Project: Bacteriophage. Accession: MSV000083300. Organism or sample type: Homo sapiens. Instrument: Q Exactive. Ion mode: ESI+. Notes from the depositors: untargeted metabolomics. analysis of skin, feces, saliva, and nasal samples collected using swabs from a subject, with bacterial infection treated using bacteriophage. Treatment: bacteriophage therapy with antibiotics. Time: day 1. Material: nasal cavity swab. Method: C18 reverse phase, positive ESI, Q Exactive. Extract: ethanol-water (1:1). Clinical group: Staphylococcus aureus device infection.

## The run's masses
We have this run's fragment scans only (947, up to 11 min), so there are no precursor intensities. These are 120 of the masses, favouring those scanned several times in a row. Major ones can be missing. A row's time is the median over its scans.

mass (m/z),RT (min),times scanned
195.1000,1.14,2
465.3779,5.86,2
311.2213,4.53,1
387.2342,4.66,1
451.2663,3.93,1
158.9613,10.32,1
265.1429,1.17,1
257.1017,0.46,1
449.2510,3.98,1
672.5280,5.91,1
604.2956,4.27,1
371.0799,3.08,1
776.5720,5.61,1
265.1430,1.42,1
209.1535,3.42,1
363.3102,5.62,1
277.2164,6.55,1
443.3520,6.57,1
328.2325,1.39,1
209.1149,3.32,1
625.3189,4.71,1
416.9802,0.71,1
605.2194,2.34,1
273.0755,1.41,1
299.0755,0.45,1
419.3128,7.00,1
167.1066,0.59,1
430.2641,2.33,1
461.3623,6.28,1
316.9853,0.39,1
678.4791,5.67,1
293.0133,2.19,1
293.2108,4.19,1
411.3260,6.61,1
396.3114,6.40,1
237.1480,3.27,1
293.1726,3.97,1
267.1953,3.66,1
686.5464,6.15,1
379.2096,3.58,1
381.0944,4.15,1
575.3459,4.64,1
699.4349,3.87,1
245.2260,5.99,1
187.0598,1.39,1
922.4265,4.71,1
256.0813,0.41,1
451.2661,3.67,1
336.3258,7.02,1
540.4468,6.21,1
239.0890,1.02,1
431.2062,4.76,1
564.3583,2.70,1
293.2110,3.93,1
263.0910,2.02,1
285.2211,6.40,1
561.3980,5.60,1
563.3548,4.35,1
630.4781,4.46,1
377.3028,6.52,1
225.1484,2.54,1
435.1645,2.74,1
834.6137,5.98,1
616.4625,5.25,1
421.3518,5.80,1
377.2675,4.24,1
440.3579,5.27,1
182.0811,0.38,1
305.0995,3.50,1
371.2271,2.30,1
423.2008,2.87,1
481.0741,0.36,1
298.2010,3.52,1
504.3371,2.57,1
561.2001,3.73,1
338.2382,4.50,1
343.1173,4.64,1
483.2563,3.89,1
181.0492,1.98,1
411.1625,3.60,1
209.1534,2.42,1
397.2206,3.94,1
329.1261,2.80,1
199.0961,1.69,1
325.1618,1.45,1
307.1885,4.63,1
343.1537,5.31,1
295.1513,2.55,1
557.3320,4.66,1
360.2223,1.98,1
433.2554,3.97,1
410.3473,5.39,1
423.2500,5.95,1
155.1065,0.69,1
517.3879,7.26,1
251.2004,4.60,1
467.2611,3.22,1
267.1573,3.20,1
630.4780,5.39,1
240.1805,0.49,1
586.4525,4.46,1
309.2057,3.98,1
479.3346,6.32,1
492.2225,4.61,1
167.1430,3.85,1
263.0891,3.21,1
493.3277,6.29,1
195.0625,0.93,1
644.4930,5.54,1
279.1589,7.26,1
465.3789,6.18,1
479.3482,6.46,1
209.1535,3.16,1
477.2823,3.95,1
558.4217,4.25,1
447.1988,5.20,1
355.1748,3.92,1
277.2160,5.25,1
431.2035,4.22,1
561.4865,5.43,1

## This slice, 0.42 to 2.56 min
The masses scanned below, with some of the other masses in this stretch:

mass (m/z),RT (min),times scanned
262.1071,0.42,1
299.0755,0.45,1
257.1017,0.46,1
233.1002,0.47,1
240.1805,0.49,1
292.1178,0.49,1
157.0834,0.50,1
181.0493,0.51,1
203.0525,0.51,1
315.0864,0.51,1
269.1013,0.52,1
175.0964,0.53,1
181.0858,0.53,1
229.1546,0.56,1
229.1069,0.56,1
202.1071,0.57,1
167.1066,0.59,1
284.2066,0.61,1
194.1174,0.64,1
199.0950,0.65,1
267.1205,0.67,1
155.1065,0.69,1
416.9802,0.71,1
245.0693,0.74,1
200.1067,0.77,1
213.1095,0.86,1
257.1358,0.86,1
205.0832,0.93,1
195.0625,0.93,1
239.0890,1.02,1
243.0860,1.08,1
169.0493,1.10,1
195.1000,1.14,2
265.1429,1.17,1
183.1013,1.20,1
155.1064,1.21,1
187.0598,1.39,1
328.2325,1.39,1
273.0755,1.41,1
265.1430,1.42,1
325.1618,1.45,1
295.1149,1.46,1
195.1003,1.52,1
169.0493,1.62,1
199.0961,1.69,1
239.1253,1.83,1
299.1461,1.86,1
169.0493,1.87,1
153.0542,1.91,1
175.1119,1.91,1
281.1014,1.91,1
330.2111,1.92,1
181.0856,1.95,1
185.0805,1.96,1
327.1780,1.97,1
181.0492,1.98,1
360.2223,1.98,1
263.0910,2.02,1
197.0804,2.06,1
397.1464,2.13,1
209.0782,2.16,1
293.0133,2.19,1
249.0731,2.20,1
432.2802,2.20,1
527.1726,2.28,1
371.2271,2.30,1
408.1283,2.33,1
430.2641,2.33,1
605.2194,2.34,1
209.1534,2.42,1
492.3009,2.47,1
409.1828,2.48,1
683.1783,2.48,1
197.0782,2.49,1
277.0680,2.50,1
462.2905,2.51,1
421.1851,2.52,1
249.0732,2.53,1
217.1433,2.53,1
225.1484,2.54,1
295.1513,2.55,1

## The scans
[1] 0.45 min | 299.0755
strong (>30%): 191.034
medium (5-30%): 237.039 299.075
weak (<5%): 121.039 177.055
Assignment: Ion C13H15O8+; neutral C13H14O8, RDBE 7; structure open.
Peak formulas, by exact mass: 299.075: precursor; 237.039: C11H9O6+ loss of C2H6O2; 191.034: C10H7O4+ loss of C3H8O4; 177.055: C10H9O3+ loss of C3H6O5

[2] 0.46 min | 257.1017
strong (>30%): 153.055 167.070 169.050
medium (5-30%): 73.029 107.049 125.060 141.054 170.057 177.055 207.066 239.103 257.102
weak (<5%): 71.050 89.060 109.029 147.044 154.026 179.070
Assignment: Best ion formula, uncertain: C12H17O6+.
Peak formulas, by exact mass: 257.102: precursor; 207.066: C11H11O4+; 179.070: C10H11O3+ loss of C2H6O3; 177.055: C10H9O3+; 170.057: C8H10O4+•; 169.050: C8H9O4+ loss of C4H8O2; 167.070: C9H11O3+ loss of C3H6O3; 153.055: C8H9O3+ loss of C4H8O3; 147.044: C9H7O2+; 141.054: C7H9O3+ loss of C5H8O3; 125.060: C7H9O2+ loss of C5H8O4; 109.029: C6H5O2+ loss of C6H12O4; 107.049: C7H7O+ loss of C5H10O5; 89.060: C4H9O2+ loss of C8H8O4; 73.029: C3H5O2+ loss of C9H12O4; 71.050: C4H7O+ loss of C8H10O5

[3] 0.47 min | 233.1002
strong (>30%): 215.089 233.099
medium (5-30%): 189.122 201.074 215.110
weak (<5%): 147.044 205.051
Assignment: Best ion formula, uncertain: C8H18NaO6+. This scan alone may not settle the call.
Peak formulas, by exact mass: 233.099: precursor; 215.089: C8H16NaO5+ loss of H2O; 201.074: C7H14NaO5+ loss of CH4O

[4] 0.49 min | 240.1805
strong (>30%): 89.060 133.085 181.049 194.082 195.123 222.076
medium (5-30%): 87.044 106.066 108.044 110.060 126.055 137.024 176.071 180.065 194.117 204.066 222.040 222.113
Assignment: Composition C10H26NO5+; not identified further. This scan alone may not settle the call.

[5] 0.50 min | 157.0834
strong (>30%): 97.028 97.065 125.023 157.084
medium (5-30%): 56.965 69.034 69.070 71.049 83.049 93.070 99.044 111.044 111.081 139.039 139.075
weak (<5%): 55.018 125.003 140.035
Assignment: Best ion formula, uncertain: C6H14NaO3+. This spectrum alone may not be enough to confirm it.

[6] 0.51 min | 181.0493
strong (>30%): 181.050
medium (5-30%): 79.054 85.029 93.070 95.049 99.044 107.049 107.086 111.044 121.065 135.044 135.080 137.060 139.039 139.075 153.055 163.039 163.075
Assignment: Composition C9H9O4+; not identified further.
Peak formulas, by exact mass: 181.050: precursor; 163.039: C9H7O3+ loss of H2O; 153.055: C8H9O3+ loss of CO; 139.039: C7H7O3+ loss of C2H2O; 137.060: C8H9O2+ loss of CO2; 135.044: C8H7O2+ loss of CH2O2; 111.044: C6H7O2+ loss of C3H2O2; 107.049: C7H7O+ loss of C2H2O3; 99.044: C5H7O2+ loss of C4H2O2; 95.049: C6H7O+ loss of C3H2O3; 93.070: C7H9+ loss of C2O4; 85.029: C4H5O2+ loss of C5H4O2; 79.054: C6H7+ loss of C3H2O4

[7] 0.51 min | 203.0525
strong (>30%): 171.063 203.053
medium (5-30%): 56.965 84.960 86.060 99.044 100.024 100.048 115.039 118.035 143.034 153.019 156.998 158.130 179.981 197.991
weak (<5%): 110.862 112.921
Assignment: Ion C6H12NaO6+, likely [M+Na]+ of C6H12O6; structure open.

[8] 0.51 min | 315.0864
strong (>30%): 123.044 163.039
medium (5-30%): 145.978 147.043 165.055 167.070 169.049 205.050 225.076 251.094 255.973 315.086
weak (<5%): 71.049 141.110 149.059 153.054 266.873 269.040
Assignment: Composition C17H15O6+; not identified further.
Peak formulas, by exact mass: 315.086: precursor; 205.050: C11H9O4+ loss of C6H6O2; 169.049: C8H9O4+ loss of C9H6O2; 167.070: C9H11O3+ loss of C8H4O3; 165.055: C9H9O3+ loss of C8H6O3; 163.039: C9H7O3+ loss of C8H8O3; 153.054: C8H9O3+ loss of C9H6O3; 149.059: C9H9O2+ loss of C8H6O4; 147.043: C9H7O2+ loss of C8H8O4; 123.044: C7H7O2+ loss of C10H8O4; 71.049: C4H7O+

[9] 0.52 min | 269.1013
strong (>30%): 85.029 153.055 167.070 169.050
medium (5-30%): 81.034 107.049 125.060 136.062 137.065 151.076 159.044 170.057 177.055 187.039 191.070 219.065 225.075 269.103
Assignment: Ion C13H17O6+; neutral C13H16O6, RDBE 6; structure open.
Peak formulas, by exact mass: 269.103: precursor; 225.075: C11H13O5+ loss of C2H4O; 219.065: C12H11O4+; 191.070: C11H11O3+ loss of C2H6O3; 187.039: C11H7O3+; 177.055: C10H9O3+ loss of C3H8O3; 170.057: C8H10O4+•; 169.050: C8H9O4+ loss of C5H8O2; 167.070: C9H11O3+ loss of C4H6O3; 159.044: C10H7O2+; 153.055: C8H9O3+ loss of C5H8O3; 151.076: C9H11O2+ loss of C4H6O4; 125.060: C7H9O2+ loss of C6H8O4; 107.049: C7H7O+ loss of C6H10O5; 85.029: C4H5O2+ loss of C9H12O4; 81.034: C5H5O+ loss of C8H12O5

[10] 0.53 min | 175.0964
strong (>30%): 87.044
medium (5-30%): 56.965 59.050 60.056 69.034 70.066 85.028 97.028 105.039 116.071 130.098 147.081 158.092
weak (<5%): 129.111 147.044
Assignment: Fragments with one fitting formula: 158.092 C6H12N3O2+, 130.098 C5H12N3O+, 116.071 C5H10NO2+, 87.044 C4H7O2+, 85.028 C4H5O2+, 70.066 C4H8N+, 69.034 C4H5O+, 59.050 C3H7O+. Often a marker: 70.066 (proline immonium); isomers are possible.

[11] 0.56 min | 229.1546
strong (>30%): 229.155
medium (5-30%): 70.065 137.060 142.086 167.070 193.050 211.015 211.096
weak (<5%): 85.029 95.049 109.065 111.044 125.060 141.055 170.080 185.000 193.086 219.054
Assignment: Ion C11H21N2O3+, likely [M+H]+ of C11H20N2O3; structure open. Class: Carboxylic acids and derivatives. This scan alone may not settle the call.
Peak formulas, by exact mass: 229.155: precursor; 170.080: C8H12NO3+ loss of C3H9N; 142.086: C7H12NO2+ loss of C4H9NO; 141.055: C7H9O3+ loss of C4H12N2; 137.060: C8H9O2+; 125.060: C7H9O2+ loss of C4H12N2O; 111.044: C6H7O2+ loss of C5H14N2O; 109.065: C7H9O+ loss of C4H12N2O2; 95.049: C6H7O+ loss of C5H14N2O2; 85.029: C4H5O2+ loss of C7H16N2O; 70.065: C4H8N+ loss of C7H13NO3
Ranked candidates for C11H20N2O3 [M+H]+: Pro-ile, CCC(C)C(NC(=O)C1CCCN1)C(=O)O 0.04; Leucylproline, CC(C)CC(N)C(=O)N1CCCC1C(=O)O 0.03; H-Ile-Pro-OH, CCC(C)C(N)C(=O)N1CCCC1C(=O)O 0.03; not listed 0.90

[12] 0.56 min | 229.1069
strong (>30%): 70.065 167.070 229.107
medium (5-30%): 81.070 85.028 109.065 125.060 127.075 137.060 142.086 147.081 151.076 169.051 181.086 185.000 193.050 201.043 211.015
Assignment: Fragments with one fitting formula: 169.051 C9H5N4+, 167.070 C9H11O3+, 151.076 C9H11O2+, 137.060 C8H9O2+, 127.075 C7H11O2+, 125.060 C7H9O2+, 109.065 C7H9O+, 85.028 C4H5O2+, 81.070 C6H9+, 70.065 C4H8N+. Often a marker: 70.065 (proline immonium); isomers are possible.

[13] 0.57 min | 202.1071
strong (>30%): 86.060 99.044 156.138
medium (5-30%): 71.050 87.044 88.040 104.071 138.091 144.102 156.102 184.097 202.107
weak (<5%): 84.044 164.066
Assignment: Likely 4-(4-oxopentanoylamino)butanoic acid, CC(=O)CCC(=O)NCCCC(=O)O (C9H15NO4, [M+H]+).
Peak formulas, by exact mass: 202.107: precursor; 184.097: C9H14NO3+ loss of H2O; 156.102: C8H14NO2+ loss of CH2O2; 144.102: C7H14NO2+ loss of C2H2O2; 138.091: C8H12NO+ loss of CH2O2 + H2O; 104.071: C4H10NO2+ loss of C5H6O2; 99.044: C5H7O2+ loss of C4H9NO2; 88.040: C3H6NO2+ loss of C6H10O2; 87.044: C4H7O2+ loss of C5H9NO2; 86.060: C4H8NO+ loss of C5H8O3; 84.044: C4H6NO+ loss of C5H10O3; 71.050: C4H7O+ loss of C5H9NO3
Ranked candidates for C9H15NO4 [M+H]+: 4-(4-oxopentanoylamino)butanoic acid, CC(=O)CCC(=O)NCCCC(=O)O 0.77; not listed 0.23

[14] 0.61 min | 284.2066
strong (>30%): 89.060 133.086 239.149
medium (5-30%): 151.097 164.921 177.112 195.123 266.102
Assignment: [M+NH4]+ of C12H26O6; best candidate, uncertain: 3,6,9,12,15-Pentaoxaheptadecan-1-ol, CCOCCOCCOCCOCCOCCO.
Peak formulas, by exact mass: 239.149: C10H23O6+ loss of C2H7N; 195.123: C8H19O5+ loss of C4H11NO; 151.097: C6H15O4+ loss of C6H15NO2; 133.086: C6H13O3+; 89.060: C4H9O2+
Ranked candidates for C12H26O6 [M+NH4]+: 3,6,9,12,15-Pentaoxaheptadecan-1-ol, CCOCCOCCOCCOCCOCCO 0.54; not listed 0.46

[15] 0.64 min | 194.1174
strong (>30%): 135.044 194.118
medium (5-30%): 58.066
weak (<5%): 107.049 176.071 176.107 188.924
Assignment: Ion C11H16NO2+, likely [M]+ of C11H16NO2; structure open.
Peak formulas, by exact mass: 194.118: precursor; 176.107: C11H14NO+ loss of H2O; 135.044: C8H7O2+ loss of C3H9N; 107.049: C7H7O+ loss of C4H9NO; 58.066: C3H8N+ loss of C8H8O2
Ranked candidates for C11H16NO2 [M]+: (4-carboxyphenyl)methyl-trimethylazanium, C[N+](C)(C)Cc1ccc(C(=O)O)cc1 0.51; (3-carboxyphenyl)methyl-trimethylazanium, C[N+](C)(C)Cc1cccc(C(=O)O)c1 0.06; not listed 0.43

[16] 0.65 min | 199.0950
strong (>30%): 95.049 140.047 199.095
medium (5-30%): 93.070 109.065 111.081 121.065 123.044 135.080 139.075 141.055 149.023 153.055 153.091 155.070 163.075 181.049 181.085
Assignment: Mass differences fit H2O to 181.085, CH2O2 + H2O to 135.080. Fragments with one fitting formula: 155.070 C8H11O3+, 153.091 C9H13O2+, 153.055 C8H9O3+, 141.055 C7H9O3+, 139.075 C8H11O2+, 135.080 C9H11O+, 123.044 C7H7O2+, 121.065 C8H9O+, 111.081 C7H11O+, 109.065 C7H9O+, 95.049 C6H7O+, 93.070 C7H9+.

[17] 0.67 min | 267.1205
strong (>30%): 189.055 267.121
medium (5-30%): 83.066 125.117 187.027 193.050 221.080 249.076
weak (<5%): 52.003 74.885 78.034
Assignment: Best ion formula, uncertain: C12H20NaO5+. This scan alone may not settle the call.

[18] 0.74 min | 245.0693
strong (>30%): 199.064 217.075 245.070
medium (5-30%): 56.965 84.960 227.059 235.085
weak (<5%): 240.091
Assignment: Likely metal adduct ion.

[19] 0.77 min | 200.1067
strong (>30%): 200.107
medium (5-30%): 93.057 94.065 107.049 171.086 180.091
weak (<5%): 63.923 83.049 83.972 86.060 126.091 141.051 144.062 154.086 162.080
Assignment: Ion C13H14NO+, likely [M+H]+ of C13H13NO; structure open.
Peak formulas, by exact mass: 200.107: precursor; 107.049: C7H7O+ loss of C6H7N; 94.065: C6H8N+ loss of C7H6O; 93.057: C6H7N+•; 86.060: C4H8NO+ loss of C9H6; 83.049: C5H7O+ loss of C8H7N

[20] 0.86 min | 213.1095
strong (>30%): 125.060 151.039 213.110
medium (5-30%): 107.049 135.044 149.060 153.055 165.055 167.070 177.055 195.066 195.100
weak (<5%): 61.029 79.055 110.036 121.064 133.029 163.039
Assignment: Best ion formula, uncertain: C9H18NaO4+. This spectrum alone may not be enough to confirm it.

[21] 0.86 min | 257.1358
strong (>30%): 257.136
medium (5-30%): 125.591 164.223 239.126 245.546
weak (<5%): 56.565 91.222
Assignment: Best ion formula, uncertain: C11H22NaO5+. This scan alone may not settle the call.

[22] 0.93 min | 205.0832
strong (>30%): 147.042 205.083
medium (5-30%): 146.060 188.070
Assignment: Best ion formula, uncertain: C10H14NaO3+. This scan alone may not settle the call.
Peak formulas, by exact mass: 205.083: precursor; 147.042: C7H8NaO2+ loss of C3H6O

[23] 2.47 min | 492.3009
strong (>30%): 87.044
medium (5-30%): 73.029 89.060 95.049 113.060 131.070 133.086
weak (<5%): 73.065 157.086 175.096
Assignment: Tentatively OCCOCCOCCOCCOCCOOCCOCCOCCOCCOCCO or a related isomer (C20H42O12, [M+NH4]+).
Peak formulas, by exact mass: 175.096: C8H15O4+; 157.086: C8H13O3+; 133.086: C6H13O3+; 131.070: C6H11O3+; 113.060: C6H9O2+; 95.049: C6H7O+; 89.060: C4H9O2+; 87.044: C4H7O2+; 73.065: C4H9O+; 73.029: C3H5O2+
Ranked candidates for C20H42O12 [M+NH4]+: OCCOCCOCCOCCOCCOOCCOCCOCCOCCOCCO 0.20; not listed 0.80

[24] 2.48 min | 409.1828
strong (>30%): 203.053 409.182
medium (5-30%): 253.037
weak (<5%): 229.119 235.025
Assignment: Best ion formula, uncertain: C19H30NaO8+.
Peak formulas, by exact mass: 409.182: precursor; 229.119: C13H18NaO2+ loss of C6H12O6; 203.053: C6H12NaO6+

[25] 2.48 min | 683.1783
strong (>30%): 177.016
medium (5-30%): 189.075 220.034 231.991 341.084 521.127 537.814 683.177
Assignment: Ion C28H36NaO18+, likely [M+Na]+ of C28H36O18; structure open.
Peak formulas, by exact mass: 683.177: precursor; 521.127: C22H26NaO13+ loss of C6H10O5; 341.084: C13H18NaO9+; 189.075: C8H13O5+; 177.016: C7H6NaO4+
Ranked candidates for C28H36O18 [M+Na]+: COc1cc(C(=O)OCC2OC(Oc3cc(O)c(OC4OC(CO)C(O)C(O)C4O)c(OC)c3)C(O)C(O)C2O)cc(OC)c1O (in silico) 0.14; COc1cc(C(=O)OCC2OC(Oc3c(O)cc(OC4OC(CO)C(O)C(O)C4O)cc3OC)C(O)C(O)C2O)cc(OC)c1O (in silico) 0.03; not listed 0.83

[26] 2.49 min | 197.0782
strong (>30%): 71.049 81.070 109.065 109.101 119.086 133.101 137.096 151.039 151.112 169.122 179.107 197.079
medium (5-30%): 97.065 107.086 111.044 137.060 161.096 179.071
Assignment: Best ion formula, uncertain: C8H14NaO4+.

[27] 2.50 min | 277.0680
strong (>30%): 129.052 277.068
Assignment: [M+Na]+ of C12H14O6; best candidate, uncertain: 2-[2-(2-hydroxyethoxy)ethoxycarbonyl]benzoic acid, O=C(O)c1ccccc1C(=O)OCCOCCO.
Peak formulas, by exact mass: 277.068: precursor; 129.052: C4H10NaO3+ loss of C8H4O3
Ranked candidates for C12H14O6 [M+Na]+: 2-[2-(2-hydroxyethoxy)ethoxycarbonyl]benzoic acid, O=C(O)c1ccccc1C(=O)OCCOCCO 0.56; not listed 0.44

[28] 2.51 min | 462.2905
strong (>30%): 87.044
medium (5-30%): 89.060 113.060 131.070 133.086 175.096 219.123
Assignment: Ion C19H44NO11+, likely [M+NH4]+ of C19H40O11; structure open. Class: Organooxygen compounds.
Peak formulas, by exact mass: 219.123: C10H19O5+; 175.096: C8H15O4+; 133.086: C6H13O3+; 131.070: C6H11O3+; 113.060: C6H9O2+; 89.060: C4H9O2+; 87.044: C4H7O2+
Ranked candidates for C19H40O11 [M+NH4]+: COC(O)COCCOCCOCCOCCOCCOCCOCCOCCO 0.18; OCCOCCOCCOCCOCCOCCOCCOCCOCCOCO 0.05; not listed 0.77

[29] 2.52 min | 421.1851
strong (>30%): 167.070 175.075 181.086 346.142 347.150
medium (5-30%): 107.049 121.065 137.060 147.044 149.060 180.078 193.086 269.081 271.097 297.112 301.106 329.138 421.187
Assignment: Ion C22H29O8+, likely [M+H]+ of C22H28O8; structure open.
Peak formulas, by exact mass: 421.187: precursor; 347.150: C19H23O6+ loss of C3H6O2; 329.138: C19H21O5+ loss of C3H8O3; 301.106: C17H17O5+ loss of C5H12O3; 271.097: C16H15O4+ loss of C6H14O4; 193.086: C11H13O3+; 181.086: C10H13O3+; 180.078: C10H12O3+•; 175.075: C11H11O2+; 167.070: C9H11O3+; 149.060: C9H9O2+; 147.044: C9H7O2+; 137.060: C8H9O2+; 121.065: C8H9O+; 107.049: C7H7O+

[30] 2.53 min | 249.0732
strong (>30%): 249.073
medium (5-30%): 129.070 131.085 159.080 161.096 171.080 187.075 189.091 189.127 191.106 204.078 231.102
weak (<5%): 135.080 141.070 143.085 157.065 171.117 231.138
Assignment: Best ion formula, uncertain: C11H14NaO5+. This ion alone may not settle the call.

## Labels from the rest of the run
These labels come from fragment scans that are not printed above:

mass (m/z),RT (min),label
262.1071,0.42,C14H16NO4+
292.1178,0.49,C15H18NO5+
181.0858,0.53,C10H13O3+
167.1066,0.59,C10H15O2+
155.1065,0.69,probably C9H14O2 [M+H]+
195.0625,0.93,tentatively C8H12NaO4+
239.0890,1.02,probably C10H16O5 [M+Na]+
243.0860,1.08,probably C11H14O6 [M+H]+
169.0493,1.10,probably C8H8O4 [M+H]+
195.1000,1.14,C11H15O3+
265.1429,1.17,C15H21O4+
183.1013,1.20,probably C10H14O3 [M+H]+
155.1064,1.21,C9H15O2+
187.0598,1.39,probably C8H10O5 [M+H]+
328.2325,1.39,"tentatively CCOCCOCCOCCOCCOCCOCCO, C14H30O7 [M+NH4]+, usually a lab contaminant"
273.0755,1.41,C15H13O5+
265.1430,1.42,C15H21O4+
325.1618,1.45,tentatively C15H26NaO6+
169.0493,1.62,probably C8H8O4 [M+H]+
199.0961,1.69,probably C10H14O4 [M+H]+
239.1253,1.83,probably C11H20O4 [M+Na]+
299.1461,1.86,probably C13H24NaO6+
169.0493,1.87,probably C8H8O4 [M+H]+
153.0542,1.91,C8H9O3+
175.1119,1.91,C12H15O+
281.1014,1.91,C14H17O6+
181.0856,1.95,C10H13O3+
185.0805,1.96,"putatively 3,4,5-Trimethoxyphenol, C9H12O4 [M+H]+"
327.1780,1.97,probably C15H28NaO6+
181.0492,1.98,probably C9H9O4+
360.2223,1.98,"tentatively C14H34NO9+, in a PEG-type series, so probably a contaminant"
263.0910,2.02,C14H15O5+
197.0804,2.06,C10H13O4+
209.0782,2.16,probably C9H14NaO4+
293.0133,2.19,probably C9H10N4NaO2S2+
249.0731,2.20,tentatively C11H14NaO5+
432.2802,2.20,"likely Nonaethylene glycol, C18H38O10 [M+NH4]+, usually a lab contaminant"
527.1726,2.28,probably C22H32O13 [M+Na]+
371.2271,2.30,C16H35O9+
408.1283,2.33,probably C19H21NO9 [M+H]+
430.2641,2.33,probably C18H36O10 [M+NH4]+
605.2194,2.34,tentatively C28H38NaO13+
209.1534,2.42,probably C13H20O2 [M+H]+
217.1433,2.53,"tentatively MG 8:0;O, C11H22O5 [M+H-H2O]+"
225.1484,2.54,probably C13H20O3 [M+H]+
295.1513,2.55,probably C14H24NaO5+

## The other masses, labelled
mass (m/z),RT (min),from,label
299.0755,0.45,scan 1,C13H15O8+
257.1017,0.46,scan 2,tentatively C12H17O6+
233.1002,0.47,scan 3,tentatively C8H18NaO6+
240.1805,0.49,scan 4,probably C10H26NO5+
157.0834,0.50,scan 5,tentatively C6H14NaO3+
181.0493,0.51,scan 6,C9H9O4+
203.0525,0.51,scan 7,probably C6H12O6 [M+Na]+
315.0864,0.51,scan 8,C17H15O6+
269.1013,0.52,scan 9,C13H17O6+
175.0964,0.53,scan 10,unknown
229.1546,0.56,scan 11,probably C11H20N2O3 [M+H]+
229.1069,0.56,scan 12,unknown
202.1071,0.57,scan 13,"likely 4-(4-oxopentanoylamino)butanoic acid, C9H15NO4 [M+H]+"
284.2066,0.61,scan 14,"tentatively 3,6,9,12,15-Pentaoxaheptadecan-1-ol, C12H26O6 [M+NH4]+, usually a lab contaminant"
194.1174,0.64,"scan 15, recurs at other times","probably C11H16NO2 [M]+ (perhaps background, or a peak's tail)"
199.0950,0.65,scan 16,unknown
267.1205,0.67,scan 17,tentatively C12H20NaO5+
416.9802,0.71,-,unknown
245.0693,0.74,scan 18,probably a metal adduct ion
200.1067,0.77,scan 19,probably C13H13NO [M+H]+
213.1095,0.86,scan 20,tentatively C9H18NaO4+
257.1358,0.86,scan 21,tentatively C11H22NaO5+
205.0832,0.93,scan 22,tentatively C10H14NaO3+
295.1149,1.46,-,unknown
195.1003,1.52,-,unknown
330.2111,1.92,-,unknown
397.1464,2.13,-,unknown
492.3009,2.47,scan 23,"tentatively OCCOCCOCCOCCOCCOOCCOCCOCCOCCOCCO or an isomer, C20H42O12 [M+NH4]+, usually a lab contaminant"
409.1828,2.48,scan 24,tentatively C19H30NaO8+
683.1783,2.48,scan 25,probably C28H36O18 [M+Na]+
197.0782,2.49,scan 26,tentatively C8H14NaO4+
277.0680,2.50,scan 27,"tentatively 2-[2-(2-hydroxyethoxy)ethoxycarbonyl]benzoic acid, C12H14O6 [M+Na]+, usually a lab contaminant"
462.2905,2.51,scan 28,probably C19H40O11 [M+NH4]+
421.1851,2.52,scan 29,probably C22H28O8 [M+H]+
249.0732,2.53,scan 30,tentatively C11H14NaO5+